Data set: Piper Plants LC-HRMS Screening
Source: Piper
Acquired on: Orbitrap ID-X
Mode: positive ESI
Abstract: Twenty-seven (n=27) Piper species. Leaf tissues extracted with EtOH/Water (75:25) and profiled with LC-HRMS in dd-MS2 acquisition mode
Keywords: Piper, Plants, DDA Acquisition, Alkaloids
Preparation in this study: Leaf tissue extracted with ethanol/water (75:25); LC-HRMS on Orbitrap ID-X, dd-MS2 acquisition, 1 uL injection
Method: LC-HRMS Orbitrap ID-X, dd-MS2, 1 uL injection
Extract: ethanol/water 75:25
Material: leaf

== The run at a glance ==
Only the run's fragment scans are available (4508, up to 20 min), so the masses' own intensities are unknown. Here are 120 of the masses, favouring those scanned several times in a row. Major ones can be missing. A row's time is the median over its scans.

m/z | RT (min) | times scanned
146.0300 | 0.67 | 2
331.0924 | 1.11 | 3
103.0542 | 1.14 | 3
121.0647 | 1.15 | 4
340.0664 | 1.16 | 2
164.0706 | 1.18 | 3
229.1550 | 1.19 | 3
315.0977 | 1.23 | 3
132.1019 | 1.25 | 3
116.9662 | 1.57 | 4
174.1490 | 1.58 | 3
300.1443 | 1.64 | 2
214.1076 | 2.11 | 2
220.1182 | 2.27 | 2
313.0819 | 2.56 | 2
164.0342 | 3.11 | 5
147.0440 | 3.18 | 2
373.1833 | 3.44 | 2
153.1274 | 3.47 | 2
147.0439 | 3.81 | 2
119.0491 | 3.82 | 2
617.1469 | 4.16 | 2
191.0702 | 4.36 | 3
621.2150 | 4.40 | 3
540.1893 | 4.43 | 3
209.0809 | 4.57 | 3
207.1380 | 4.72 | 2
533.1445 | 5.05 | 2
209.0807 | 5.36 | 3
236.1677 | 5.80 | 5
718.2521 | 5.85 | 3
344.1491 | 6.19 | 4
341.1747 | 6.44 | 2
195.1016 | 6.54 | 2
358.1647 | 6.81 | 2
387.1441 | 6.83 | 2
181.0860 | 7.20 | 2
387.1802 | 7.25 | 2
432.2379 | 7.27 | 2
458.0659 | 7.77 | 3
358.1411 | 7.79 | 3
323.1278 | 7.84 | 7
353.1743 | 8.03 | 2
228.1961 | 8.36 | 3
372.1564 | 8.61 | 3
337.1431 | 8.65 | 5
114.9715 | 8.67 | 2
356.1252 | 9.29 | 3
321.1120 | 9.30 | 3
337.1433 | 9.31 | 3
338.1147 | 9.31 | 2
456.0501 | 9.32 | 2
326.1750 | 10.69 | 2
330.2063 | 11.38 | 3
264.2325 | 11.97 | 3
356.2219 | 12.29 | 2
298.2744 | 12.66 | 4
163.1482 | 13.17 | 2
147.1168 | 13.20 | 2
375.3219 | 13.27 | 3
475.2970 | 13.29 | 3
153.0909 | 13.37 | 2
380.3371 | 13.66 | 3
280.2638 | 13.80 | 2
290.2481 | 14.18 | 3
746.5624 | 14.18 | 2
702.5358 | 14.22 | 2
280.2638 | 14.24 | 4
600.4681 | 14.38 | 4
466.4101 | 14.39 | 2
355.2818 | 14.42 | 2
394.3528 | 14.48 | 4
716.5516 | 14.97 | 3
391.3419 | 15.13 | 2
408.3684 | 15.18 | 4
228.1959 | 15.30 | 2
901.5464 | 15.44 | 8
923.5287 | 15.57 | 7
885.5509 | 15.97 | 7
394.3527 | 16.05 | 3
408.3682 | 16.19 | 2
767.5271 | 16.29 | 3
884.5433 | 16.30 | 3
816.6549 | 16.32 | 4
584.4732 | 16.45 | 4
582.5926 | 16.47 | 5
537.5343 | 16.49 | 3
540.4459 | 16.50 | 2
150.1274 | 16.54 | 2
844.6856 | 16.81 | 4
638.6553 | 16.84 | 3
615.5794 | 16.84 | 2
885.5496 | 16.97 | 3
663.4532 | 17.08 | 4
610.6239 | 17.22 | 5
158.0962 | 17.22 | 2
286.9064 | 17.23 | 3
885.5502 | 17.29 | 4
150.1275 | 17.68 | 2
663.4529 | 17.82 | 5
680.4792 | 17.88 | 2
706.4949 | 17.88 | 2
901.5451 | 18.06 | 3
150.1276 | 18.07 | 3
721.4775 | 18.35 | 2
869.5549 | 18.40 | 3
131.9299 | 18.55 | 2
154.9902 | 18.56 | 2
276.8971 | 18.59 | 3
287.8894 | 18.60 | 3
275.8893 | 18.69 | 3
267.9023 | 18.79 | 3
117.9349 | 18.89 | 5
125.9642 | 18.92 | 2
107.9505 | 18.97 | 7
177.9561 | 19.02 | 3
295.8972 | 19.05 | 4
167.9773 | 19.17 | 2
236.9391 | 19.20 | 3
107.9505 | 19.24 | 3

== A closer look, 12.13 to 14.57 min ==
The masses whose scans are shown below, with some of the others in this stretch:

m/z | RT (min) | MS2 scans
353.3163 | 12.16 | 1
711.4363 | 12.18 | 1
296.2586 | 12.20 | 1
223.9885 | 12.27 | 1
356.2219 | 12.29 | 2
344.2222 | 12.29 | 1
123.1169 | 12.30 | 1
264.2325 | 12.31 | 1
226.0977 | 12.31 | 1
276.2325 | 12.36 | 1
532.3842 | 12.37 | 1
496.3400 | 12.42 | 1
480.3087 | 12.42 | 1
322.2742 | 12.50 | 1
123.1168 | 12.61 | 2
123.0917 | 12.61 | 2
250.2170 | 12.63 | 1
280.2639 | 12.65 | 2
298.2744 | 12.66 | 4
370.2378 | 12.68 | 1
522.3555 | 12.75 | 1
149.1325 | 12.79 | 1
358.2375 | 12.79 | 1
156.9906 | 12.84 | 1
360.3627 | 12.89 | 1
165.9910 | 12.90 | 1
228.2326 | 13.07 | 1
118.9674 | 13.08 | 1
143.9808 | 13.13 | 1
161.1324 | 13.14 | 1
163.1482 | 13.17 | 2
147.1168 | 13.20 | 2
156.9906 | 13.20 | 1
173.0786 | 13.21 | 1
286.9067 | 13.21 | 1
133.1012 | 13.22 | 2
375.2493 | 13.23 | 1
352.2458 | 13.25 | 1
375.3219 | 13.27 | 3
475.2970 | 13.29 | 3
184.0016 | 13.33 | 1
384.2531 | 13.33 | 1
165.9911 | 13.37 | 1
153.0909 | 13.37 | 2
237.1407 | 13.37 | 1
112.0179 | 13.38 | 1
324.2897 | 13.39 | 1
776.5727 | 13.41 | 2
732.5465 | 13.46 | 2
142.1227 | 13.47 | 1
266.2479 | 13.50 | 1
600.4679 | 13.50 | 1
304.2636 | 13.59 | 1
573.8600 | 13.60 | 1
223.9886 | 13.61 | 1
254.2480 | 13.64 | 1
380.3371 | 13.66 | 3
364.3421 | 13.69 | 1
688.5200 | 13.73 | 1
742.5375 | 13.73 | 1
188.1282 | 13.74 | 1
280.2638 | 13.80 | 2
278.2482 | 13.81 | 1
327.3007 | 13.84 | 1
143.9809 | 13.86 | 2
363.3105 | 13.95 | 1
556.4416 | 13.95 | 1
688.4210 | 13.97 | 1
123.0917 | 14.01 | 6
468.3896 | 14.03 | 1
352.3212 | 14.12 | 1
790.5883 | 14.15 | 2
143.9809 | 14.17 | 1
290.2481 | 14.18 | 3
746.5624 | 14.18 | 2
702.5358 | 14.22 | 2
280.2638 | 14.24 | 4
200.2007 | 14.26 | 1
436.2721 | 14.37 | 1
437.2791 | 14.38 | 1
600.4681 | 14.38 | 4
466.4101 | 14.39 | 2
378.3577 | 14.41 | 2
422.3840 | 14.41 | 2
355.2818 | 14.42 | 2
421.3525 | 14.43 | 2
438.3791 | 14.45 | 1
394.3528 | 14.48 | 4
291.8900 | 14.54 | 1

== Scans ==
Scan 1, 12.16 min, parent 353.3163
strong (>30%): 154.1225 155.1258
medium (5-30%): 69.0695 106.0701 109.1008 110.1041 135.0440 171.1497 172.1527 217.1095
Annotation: Fragments: 171.1497 C9H19N2O+, 154.1225 C9H16NO+, 135.0440 C8H7O2+, 109.1008 C8H13+. Composition C21H41N2O2+; not identified further. Confidence 0.95.

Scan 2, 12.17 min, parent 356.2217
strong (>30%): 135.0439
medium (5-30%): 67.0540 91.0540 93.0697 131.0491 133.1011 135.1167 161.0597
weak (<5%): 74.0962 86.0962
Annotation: Fragment formulas: 135.0439 C8H7O2+, 131.0491 C9H7O+. Composition C22H30NO3+; not identified further. Confidence 1.00. Likely class: Benzodioxoles.

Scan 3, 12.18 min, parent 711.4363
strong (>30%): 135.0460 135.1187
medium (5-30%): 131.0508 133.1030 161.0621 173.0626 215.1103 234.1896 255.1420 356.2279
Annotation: Ion formula probably C44H59N2O6+. Another ion of the same compound would help confirm this. Much of the strong signal is not assigned to this ion.

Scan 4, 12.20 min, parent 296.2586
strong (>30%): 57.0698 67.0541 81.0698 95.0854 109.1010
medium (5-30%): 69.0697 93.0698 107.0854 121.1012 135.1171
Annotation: Peaks explained: 109.1010 C8H13+, 95.0854 C7H11+, 93.0698 C7H9+, 81.0698 C6H9+, 67.0541 C5H7+, 57.0698 C4H9+. Composition C18H34NO2+; not identified further. Confidence 0.99.

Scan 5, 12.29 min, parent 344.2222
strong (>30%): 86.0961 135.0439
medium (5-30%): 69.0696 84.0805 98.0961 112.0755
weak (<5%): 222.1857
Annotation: Characteristic ions: 84.0805 tetrahydropyridinium (piperidine type). Piperolein B, C21H29NO3, [M+H]+, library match (level 2). SMILES O=C(CCCCCCC=Cc1ccc2c(c1)OCO2)N1CCCCC1

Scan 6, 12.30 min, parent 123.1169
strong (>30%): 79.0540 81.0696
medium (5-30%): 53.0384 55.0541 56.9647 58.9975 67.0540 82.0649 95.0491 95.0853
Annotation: Peaks explained: 81.0696 C6H9+, 79.0540 C6H7+. Composition C9H15+; not identified further. May be an in-source fragment. Confidence 1.00.

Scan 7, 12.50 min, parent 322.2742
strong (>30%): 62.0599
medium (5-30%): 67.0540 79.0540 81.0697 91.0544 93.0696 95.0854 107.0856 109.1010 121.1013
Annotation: Assigned ions: 67.0540 C5H7+, 62.0599 C2H8NO+. A weak lead: NAE 18:3, C20H35NO2, [M+H]+. Confidence 0.95.

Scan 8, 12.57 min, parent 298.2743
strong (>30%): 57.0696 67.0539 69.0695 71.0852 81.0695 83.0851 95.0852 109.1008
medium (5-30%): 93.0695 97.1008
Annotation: Assigned ions: 109.1008 C8H13+, 95.0852 C7H11+, 81.0695 C6H9+, 69.0695 C5H9+, 67.0539 C5H7+, 57.0696 C4H9+. Composition C18H36NO2+; not identified further. Confidence 1.00.

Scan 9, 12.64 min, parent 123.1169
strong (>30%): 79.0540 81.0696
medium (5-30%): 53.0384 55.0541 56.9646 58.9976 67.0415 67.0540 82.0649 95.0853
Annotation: Assigned ions: 81.0696 C6H9+, 79.0540 C6H7+, 67.0540 C5H7+, 55.0541 C4H7+. Composition C9H15+; not identified further. Confidence 1.00.

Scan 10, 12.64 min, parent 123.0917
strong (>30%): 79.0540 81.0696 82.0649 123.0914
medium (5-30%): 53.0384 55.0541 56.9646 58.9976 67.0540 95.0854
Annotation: Small ions: 82.0649 C5H8N+, 81.0696 C6H9+, 79.0540 C6H7+, 67.0540 C5H7+, 55.0541 C4H7+. Candidate ion formulas, none certain: C7H11N2+ 0.42. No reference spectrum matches. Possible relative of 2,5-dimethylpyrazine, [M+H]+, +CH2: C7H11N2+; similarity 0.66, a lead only.

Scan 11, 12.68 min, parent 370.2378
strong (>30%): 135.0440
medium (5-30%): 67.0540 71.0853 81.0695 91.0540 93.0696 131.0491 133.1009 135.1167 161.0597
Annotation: Peaks explained: 135.1167 C10H15+, 135.0440 C8H7O2+, 131.0491 C9H7O+. Composition C23H32NO3+; not identified further. Confidence 0.98. Likely class: Benzodioxoles.

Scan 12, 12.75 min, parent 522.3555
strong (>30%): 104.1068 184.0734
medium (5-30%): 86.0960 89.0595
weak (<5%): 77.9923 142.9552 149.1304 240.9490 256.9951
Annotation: Peaks explained: 184.0734 C5H15NO4P+, 104.1068 C5H14NO+. Level 3: LPC 18:1 | C26H52NO7P | [M+H]+.

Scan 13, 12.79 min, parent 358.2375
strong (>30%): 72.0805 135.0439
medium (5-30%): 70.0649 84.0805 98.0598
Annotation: Fragment formulas: 135.0439 C8H7O2+, 98.0598 C5H8NO+, 72.0805 C4H10N+. Ion C22H32NO3+, likely [M+H]+ of C22H31NO3; structure open. Confidence 0.99. Likely class: Benzodioxoles.
Ranked candidates for C22H31NO3 [M+H]+: O=C(CCCCCCCCC=Cc1ccc2c(c1)OCO2)N1CCCC1 (in silico) (0.21) | something else (0.79)

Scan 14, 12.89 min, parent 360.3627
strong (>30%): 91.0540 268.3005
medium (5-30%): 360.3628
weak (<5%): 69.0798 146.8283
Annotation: Likely Cetalkonium, CCCCCCCCCCCCCCCC[N+](C)(C)Cc1ccccc1 or a close isomer (C25H46N, [M]+). Confidence 0.71. Likely class: Benzene and substituted derivatives.

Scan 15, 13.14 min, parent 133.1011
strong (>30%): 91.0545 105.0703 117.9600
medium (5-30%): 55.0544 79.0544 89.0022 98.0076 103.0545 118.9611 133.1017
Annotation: Assigned ions: 105.0703 C8H9+, 91.0545 C7H7+. Composition C10H13+; not identified further. Confidence 1.00.

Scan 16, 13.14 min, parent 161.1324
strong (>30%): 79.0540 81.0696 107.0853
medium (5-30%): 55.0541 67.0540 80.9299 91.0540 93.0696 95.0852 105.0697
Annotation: Assigned product ions: 107.0853 C8H11+, 95.0852 C7H11+, 93.0696 C7H9+, 91.0540 C7H7+, 81.0696 C6H9+, 79.0540 C6H7+. Composition C12H17+; not identified further. Confidence 1.00.

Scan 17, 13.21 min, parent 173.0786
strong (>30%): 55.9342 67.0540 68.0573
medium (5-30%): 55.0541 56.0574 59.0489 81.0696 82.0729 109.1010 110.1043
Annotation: Assigned ions: 81.0696 C6H9+, 67.0540 C5H7+, 55.0541 C4H7+. Ion C6H14NaO4+, likely [M+Na]+ of C6H14O4; structure open. Much of the strong signal is not assigned to this ion.

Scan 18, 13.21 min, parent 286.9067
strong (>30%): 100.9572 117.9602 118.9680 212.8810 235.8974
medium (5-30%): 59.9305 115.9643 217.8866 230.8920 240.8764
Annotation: Reads as inorganic or metal-containing ion. Confidence 0.80.

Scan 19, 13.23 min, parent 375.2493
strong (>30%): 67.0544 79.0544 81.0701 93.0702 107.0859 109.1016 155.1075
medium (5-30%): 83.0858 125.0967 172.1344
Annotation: Small ions: 109.1016 C8H13+, 93.0702 C7H9+, 81.0701 C6H9+, 79.0544 C6H7+, 67.0544 C5H7+. Candidate ion formulas, none certain: C18H35N2O6+ 0.33. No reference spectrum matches.

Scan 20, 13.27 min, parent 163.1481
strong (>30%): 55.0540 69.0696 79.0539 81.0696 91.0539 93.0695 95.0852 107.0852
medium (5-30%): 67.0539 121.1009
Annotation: Peaks explained: 107.0852 C8H11+, 93.0695 C7H9+. Composition C12H19+; not identified further. Confidence 0.99.

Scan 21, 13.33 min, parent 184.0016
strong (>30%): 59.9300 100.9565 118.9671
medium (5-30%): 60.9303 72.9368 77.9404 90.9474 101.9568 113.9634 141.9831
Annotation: Reads as inorganic or metal-containing ion. Confidence 0.80.

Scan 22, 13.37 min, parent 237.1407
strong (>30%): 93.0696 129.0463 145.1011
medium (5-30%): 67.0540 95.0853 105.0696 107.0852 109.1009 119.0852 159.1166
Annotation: Small ions: 159.1166 C12H15+, 145.1011 C11H13+, 119.0852 C9H11+, 107.0852 C8H11+, 93.0696 C7H9+. Candidate ion formulas, none certain: C15H22Cl+ 0.13. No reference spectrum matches.

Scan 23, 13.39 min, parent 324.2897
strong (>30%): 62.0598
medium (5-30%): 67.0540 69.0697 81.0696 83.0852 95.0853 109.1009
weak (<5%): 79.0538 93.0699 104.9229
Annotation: Peaks explained: 81.0696 C6H9+, 62.0598 C2H8NO+. Lipid NAE 18:2 (C20H37NO2, [M+H]+); chains and positions are not fixed. Confidence 0.97.

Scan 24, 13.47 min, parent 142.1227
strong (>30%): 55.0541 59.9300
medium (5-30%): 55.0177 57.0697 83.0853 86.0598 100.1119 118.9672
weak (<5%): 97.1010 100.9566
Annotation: Assigned product ions: 100.1119 C6H14N+, 86.0598 C4H8NO+, 83.0853 C6H11+, 57.0697 C4H9+, 55.0541 C4H7+, 55.0177 C3H3O+. Composition C8H16NO+; not identified further. Confidence 0.99.

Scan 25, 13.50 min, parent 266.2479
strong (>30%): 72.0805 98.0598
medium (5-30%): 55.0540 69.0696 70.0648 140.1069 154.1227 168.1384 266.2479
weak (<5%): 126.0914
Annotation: Fragment formulas: 98.0598 C5H8NO+, 72.0805 C4H10N+. Composition C17H32NO+; not identified further. Confidence 1.00. Likely class: Pyrrolidines.

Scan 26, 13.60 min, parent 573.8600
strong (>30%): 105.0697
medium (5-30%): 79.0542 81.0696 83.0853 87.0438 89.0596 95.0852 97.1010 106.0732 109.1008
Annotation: Small ions: 105.0697 C8H9+, 97.1010 C7H13+, 95.0852 C7H11+, 89.0596 C4H9O2+, 81.0696 C6H9+. No confident formula. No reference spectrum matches.

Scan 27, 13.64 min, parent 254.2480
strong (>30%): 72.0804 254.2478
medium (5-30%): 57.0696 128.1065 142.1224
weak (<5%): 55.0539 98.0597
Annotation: Assigned ions: 142.1224 C8H16NO+, 128.1065 C7H14NO+, 72.0804 C4H10N+, 57.0696 C4H9+. Composition C16H32NO+; not identified further. Confidence 1.00. Likely class: Pyrrolidines.

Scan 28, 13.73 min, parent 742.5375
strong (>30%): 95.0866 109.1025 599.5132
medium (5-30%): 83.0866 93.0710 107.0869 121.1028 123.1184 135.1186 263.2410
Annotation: Composition C41H77NO8P+; not identified further.

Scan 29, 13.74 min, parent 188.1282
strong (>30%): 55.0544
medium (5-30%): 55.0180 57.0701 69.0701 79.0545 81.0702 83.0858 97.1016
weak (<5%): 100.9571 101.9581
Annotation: Assigned ions: 97.1016 C7H13+, 83.0858 C6H11+, 55.0544 C4H7+. Composition C9H18NO3+; not identified further. Confidence 1.00.

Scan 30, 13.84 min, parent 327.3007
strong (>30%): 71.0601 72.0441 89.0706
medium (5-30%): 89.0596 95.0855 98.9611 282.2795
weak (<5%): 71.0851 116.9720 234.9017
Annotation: Assigned product ions: 72.0441 C3H6NO+, 71.0601 C3H7N2+. Ion C19H39N2O2+, likely [M+H]+ of C19H38N2O2; structure open. Confidence 0.93.
Ranked candidates for C19H38N2O2 [M+H]+: CCCCCCCCCCCCCCCC(=O)NCCNC=O (in silico) (0.07) | N-(3-amino-3-oxopropyl)hexadecanamide, CCCCCCCCCCCCCCCC(=O)NCCC(N)=O (0.04) | something else (0.89)

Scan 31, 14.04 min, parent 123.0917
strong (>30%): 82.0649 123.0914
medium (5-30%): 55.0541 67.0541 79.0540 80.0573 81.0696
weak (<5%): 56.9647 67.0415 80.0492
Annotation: Candidate ion formulas, none certain: C7H11N2+ 0.80. Top candidate: [M+H]+ of C7H10N2. If C7H11N2+: fragment formulas: 82.0649 C5H8N+, 81.0696 C6H9+, 79.0540 C6H7+, 55.0541 C4H7+. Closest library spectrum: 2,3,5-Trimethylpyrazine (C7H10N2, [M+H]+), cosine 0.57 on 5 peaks; too weak to name it.

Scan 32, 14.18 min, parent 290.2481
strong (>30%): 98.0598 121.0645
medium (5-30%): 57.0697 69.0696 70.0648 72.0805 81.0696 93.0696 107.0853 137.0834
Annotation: Assigned product ions: 121.0645 C8H9O+, 98.0598 C5H8NO+, 93.0696 C7H9+, 72.0805 C4H10N+, 70.0648 C4H8N+, 69.0696 C5H9+. Ion C19H32NO+, likely [M+H]+ of C19H31NO; structure open. Confidence 0.71.
Ranked candidates for C19H31NO [M+H]+: CC(C)=CCCC(C)CC=CC(C)=CC(=O)N1CCCC1 (in silico) (0.14) | CC(C)=CCCC(C)=CCCC(C)=CCN1CCCC1=O (0.08) | something else (0.78)

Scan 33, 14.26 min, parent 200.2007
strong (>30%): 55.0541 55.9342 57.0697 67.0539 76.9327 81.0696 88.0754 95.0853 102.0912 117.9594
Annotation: Peaks explained: 95.0853 C7H11+, 88.0754 C4H10NO+, 81.0696 C6H9+, 57.0697 C4H9+. Ion C12H26NO+, likely [M+H]+ of C12H25NO; structure open. Confidence 0.96.
Ranked candidates for C12H25NO [M+H]+: Dodecanamide, CCCCCCCCCCCC(N)=O (0.21) | something else (0.79)

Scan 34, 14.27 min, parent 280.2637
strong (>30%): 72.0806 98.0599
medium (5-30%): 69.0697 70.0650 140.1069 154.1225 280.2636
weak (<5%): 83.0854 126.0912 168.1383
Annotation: Assigned ions: 140.1069 C8H14NO+, 98.0599 C5H8NO+, 72.0806 C4H10N+, 70.0650 C4H8N+. Composition C18H34NO+; not identified further. Confidence 1.00. Likely class: Pyrrolidines.

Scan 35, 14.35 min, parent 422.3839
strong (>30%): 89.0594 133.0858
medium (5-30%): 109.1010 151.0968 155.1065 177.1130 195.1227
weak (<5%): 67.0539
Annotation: Assigned product ions: 195.1227 C8H19O5+, 155.1065 C9H15O2+, 151.0968 C6H15O4+, 109.1010 C8H13+. Ion C23H52NO5+, likely [M+NH4]+ of C23H48O5; structure open. Confidence 0.94.
Ranked candidates for C23H48O5 [M+NH4]+: 2-[2-[2-(2-pentadecoxyethoxy)ethoxy]ethoxy]ethanol, CCCCCCCCCCCCCCCOCCOCCOCCOCCO (0.52) | something else (0.48)

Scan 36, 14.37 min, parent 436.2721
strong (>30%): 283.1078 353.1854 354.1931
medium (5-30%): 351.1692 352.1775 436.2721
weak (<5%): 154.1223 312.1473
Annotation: Candidate ion formulas, none certain: C23H39N3O3P+ 0.57; C21H42NO6S+ 0.12. Top candidate: [M+H]+ of C23H38N3O3P. If C23H39N3O3P+: assigned product ions: 354.1931 C17H29N3O3P+, 352.1775 C17H27N3O3P+. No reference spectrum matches.

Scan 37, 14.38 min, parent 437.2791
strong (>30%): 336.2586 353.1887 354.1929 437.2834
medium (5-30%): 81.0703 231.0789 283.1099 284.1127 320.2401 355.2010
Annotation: Small ions: 81.0703 C6H9+. No confident formula. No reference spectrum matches.

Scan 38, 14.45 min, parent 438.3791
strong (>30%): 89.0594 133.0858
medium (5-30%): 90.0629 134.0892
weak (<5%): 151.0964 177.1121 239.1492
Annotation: Ion C23H52NO6+, likely [M+NH4]+ of C23H48O6; structure open. Confidence 0.89. Likely class: Organooxygen compounds.
Ranked candidates for C23H48O6 [M+NH4]+: 2-[2-[2-[2-(2-tridecoxyethoxy)ethoxy]ethoxy]ethoxy]ethanol, CCCCCCCCCCCCCOCCOCCOCCOCCOCCO (0.10) | CCCCCCCCCCCC(C)OCCOCCOCCOCCOCCO (in silico) (0.07) | something else (0.83)

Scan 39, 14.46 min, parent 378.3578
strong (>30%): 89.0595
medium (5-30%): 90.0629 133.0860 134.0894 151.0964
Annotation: Ion C21H48NO4+, likely [M+NH4]+ of C21H44O4; structure open. Confidence 0.98. Likely class: Organooxygen compounds.
Ranked candidates for C21H44O4 [M+NH4]+: 2-[2-(2-pentadecoxyethoxy)ethoxy]ethanol, CCCCCCCCCCCCCCCOCCOCCOCCO (0.48) | something else (0.52)

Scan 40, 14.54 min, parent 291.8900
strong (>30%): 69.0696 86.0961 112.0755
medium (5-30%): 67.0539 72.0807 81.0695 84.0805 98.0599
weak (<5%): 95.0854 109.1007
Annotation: Small ions: 86.0961 C5H12N+, 84.0805 C5H10N+, 81.0695 C6H9+, 72.0807 C4H10N+, 69.0696 C5H9+. No confident formula. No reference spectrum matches.

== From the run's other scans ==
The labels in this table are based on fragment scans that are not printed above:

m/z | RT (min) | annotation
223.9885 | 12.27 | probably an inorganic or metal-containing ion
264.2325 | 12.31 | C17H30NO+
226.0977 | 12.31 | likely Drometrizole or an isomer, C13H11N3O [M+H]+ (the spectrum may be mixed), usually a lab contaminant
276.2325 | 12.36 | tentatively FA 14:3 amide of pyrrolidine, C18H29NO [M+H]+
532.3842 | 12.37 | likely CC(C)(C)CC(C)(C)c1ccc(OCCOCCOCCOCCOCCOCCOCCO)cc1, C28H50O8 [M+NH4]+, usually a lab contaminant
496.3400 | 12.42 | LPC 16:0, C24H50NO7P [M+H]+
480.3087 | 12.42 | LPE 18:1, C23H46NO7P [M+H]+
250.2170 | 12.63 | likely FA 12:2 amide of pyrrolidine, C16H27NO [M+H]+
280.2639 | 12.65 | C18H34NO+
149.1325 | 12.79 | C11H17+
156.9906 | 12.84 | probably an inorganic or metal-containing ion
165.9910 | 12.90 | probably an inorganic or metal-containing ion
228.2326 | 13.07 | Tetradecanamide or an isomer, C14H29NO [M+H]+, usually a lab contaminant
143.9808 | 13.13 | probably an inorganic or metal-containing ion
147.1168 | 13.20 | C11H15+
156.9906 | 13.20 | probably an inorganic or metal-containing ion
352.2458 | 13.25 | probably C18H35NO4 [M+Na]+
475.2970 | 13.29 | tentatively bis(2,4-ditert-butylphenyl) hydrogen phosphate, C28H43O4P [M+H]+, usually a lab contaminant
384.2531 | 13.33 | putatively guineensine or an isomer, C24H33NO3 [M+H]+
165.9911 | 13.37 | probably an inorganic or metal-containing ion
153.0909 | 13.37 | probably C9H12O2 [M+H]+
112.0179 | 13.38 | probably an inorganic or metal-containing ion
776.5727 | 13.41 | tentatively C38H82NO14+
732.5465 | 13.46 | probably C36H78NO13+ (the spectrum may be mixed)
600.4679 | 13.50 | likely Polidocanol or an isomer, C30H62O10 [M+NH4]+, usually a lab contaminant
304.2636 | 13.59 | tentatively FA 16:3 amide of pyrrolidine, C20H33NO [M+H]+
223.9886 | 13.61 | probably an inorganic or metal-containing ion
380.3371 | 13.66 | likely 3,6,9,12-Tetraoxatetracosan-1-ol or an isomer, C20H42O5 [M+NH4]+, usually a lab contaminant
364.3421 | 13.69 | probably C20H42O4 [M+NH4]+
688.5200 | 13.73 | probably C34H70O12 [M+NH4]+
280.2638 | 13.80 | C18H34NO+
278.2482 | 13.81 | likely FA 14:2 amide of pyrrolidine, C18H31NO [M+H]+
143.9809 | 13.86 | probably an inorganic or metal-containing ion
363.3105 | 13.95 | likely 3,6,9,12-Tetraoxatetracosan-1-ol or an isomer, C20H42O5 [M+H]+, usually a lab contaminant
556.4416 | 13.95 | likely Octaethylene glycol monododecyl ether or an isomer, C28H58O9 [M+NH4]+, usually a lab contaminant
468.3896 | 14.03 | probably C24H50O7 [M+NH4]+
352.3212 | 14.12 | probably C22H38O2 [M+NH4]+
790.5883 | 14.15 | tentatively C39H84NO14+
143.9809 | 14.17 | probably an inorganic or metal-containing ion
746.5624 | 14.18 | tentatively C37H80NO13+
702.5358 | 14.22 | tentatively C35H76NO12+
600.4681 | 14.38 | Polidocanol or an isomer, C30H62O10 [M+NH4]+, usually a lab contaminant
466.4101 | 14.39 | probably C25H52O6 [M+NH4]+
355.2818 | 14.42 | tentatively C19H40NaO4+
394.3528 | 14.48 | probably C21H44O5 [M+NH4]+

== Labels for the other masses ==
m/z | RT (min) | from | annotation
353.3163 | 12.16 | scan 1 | C21H41N2O2+
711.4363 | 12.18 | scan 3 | tentatively C44H59N2O6+ (the spectrum may be mixed)
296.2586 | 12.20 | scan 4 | C18H34NO2+
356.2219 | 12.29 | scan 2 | C22H30NO3+
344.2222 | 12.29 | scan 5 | putatively Piperolein B, C21H29NO3 [M+H]+
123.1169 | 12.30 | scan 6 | C9H15+
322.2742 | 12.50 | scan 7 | tentatively NAE 18:3, C20H35NO2 [M+H]+
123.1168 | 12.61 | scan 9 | C9H15+
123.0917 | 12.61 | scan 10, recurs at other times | unknown (perhaps background, or a peak's tail)
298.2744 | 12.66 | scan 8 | C18H36NO2+
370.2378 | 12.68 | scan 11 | C23H32NO3+
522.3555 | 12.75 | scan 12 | LPC 18:1, C26H52NO7P [M+H]+
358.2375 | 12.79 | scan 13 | probably C22H31NO3 [M+H]+
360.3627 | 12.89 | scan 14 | likely Cetalkonium or an isomer, C25H46N [M]+, usually a lab contaminant
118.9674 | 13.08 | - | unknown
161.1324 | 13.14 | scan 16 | C12H17+
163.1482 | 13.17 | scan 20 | C12H19+
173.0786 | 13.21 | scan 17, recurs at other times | probably C6H14O4 [M+Na]+ (the spectrum may be mixed) (perhaps background, or a peak's tail)
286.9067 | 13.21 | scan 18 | probably an inorganic or metal-containing ion
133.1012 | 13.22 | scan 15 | C10H13+
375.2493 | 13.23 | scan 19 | unknown
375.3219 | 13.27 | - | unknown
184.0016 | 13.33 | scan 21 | probably an inorganic or metal-containing ion
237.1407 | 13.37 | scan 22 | unknown
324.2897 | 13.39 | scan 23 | NAE 18:2, C20H37NO2 [M+H]+
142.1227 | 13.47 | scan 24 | C8H16NO+
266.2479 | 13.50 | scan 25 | C17H32NO+
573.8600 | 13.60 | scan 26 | unknown
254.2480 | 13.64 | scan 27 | C16H32NO+
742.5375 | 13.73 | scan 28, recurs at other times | probably C41H77NO8P+ (perhaps background, or a peak's tail)
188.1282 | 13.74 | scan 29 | C9H18NO3+
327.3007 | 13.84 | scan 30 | probably C19H38N2O2 [M+H]+
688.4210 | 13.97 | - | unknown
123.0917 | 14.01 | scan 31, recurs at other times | unknown (perhaps background, or a peak's tail)
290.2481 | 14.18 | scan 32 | probably C19H31NO [M+H]+
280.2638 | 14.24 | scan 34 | C18H34NO+
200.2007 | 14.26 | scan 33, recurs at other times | probably C12H25NO [M+H]+ (perhaps background, or a peak's tail)
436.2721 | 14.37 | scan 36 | unknown
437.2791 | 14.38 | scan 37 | unknown
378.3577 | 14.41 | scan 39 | probably C21H44O4 [M+NH4]+
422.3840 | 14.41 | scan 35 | probably C23H48O5 [M+NH4]+
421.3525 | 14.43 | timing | probably [M+H]+ of the molecule that gives 438.3791 (C23H48O6)
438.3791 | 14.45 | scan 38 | probably C23H48O6 [M+NH4]+
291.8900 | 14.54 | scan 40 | unknown

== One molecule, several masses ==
- At 14.45 min, 2 masses probably come from one molecule, C23H48O6: 438.3791 [M+NH4]+ and 421.3525 [M+H]+.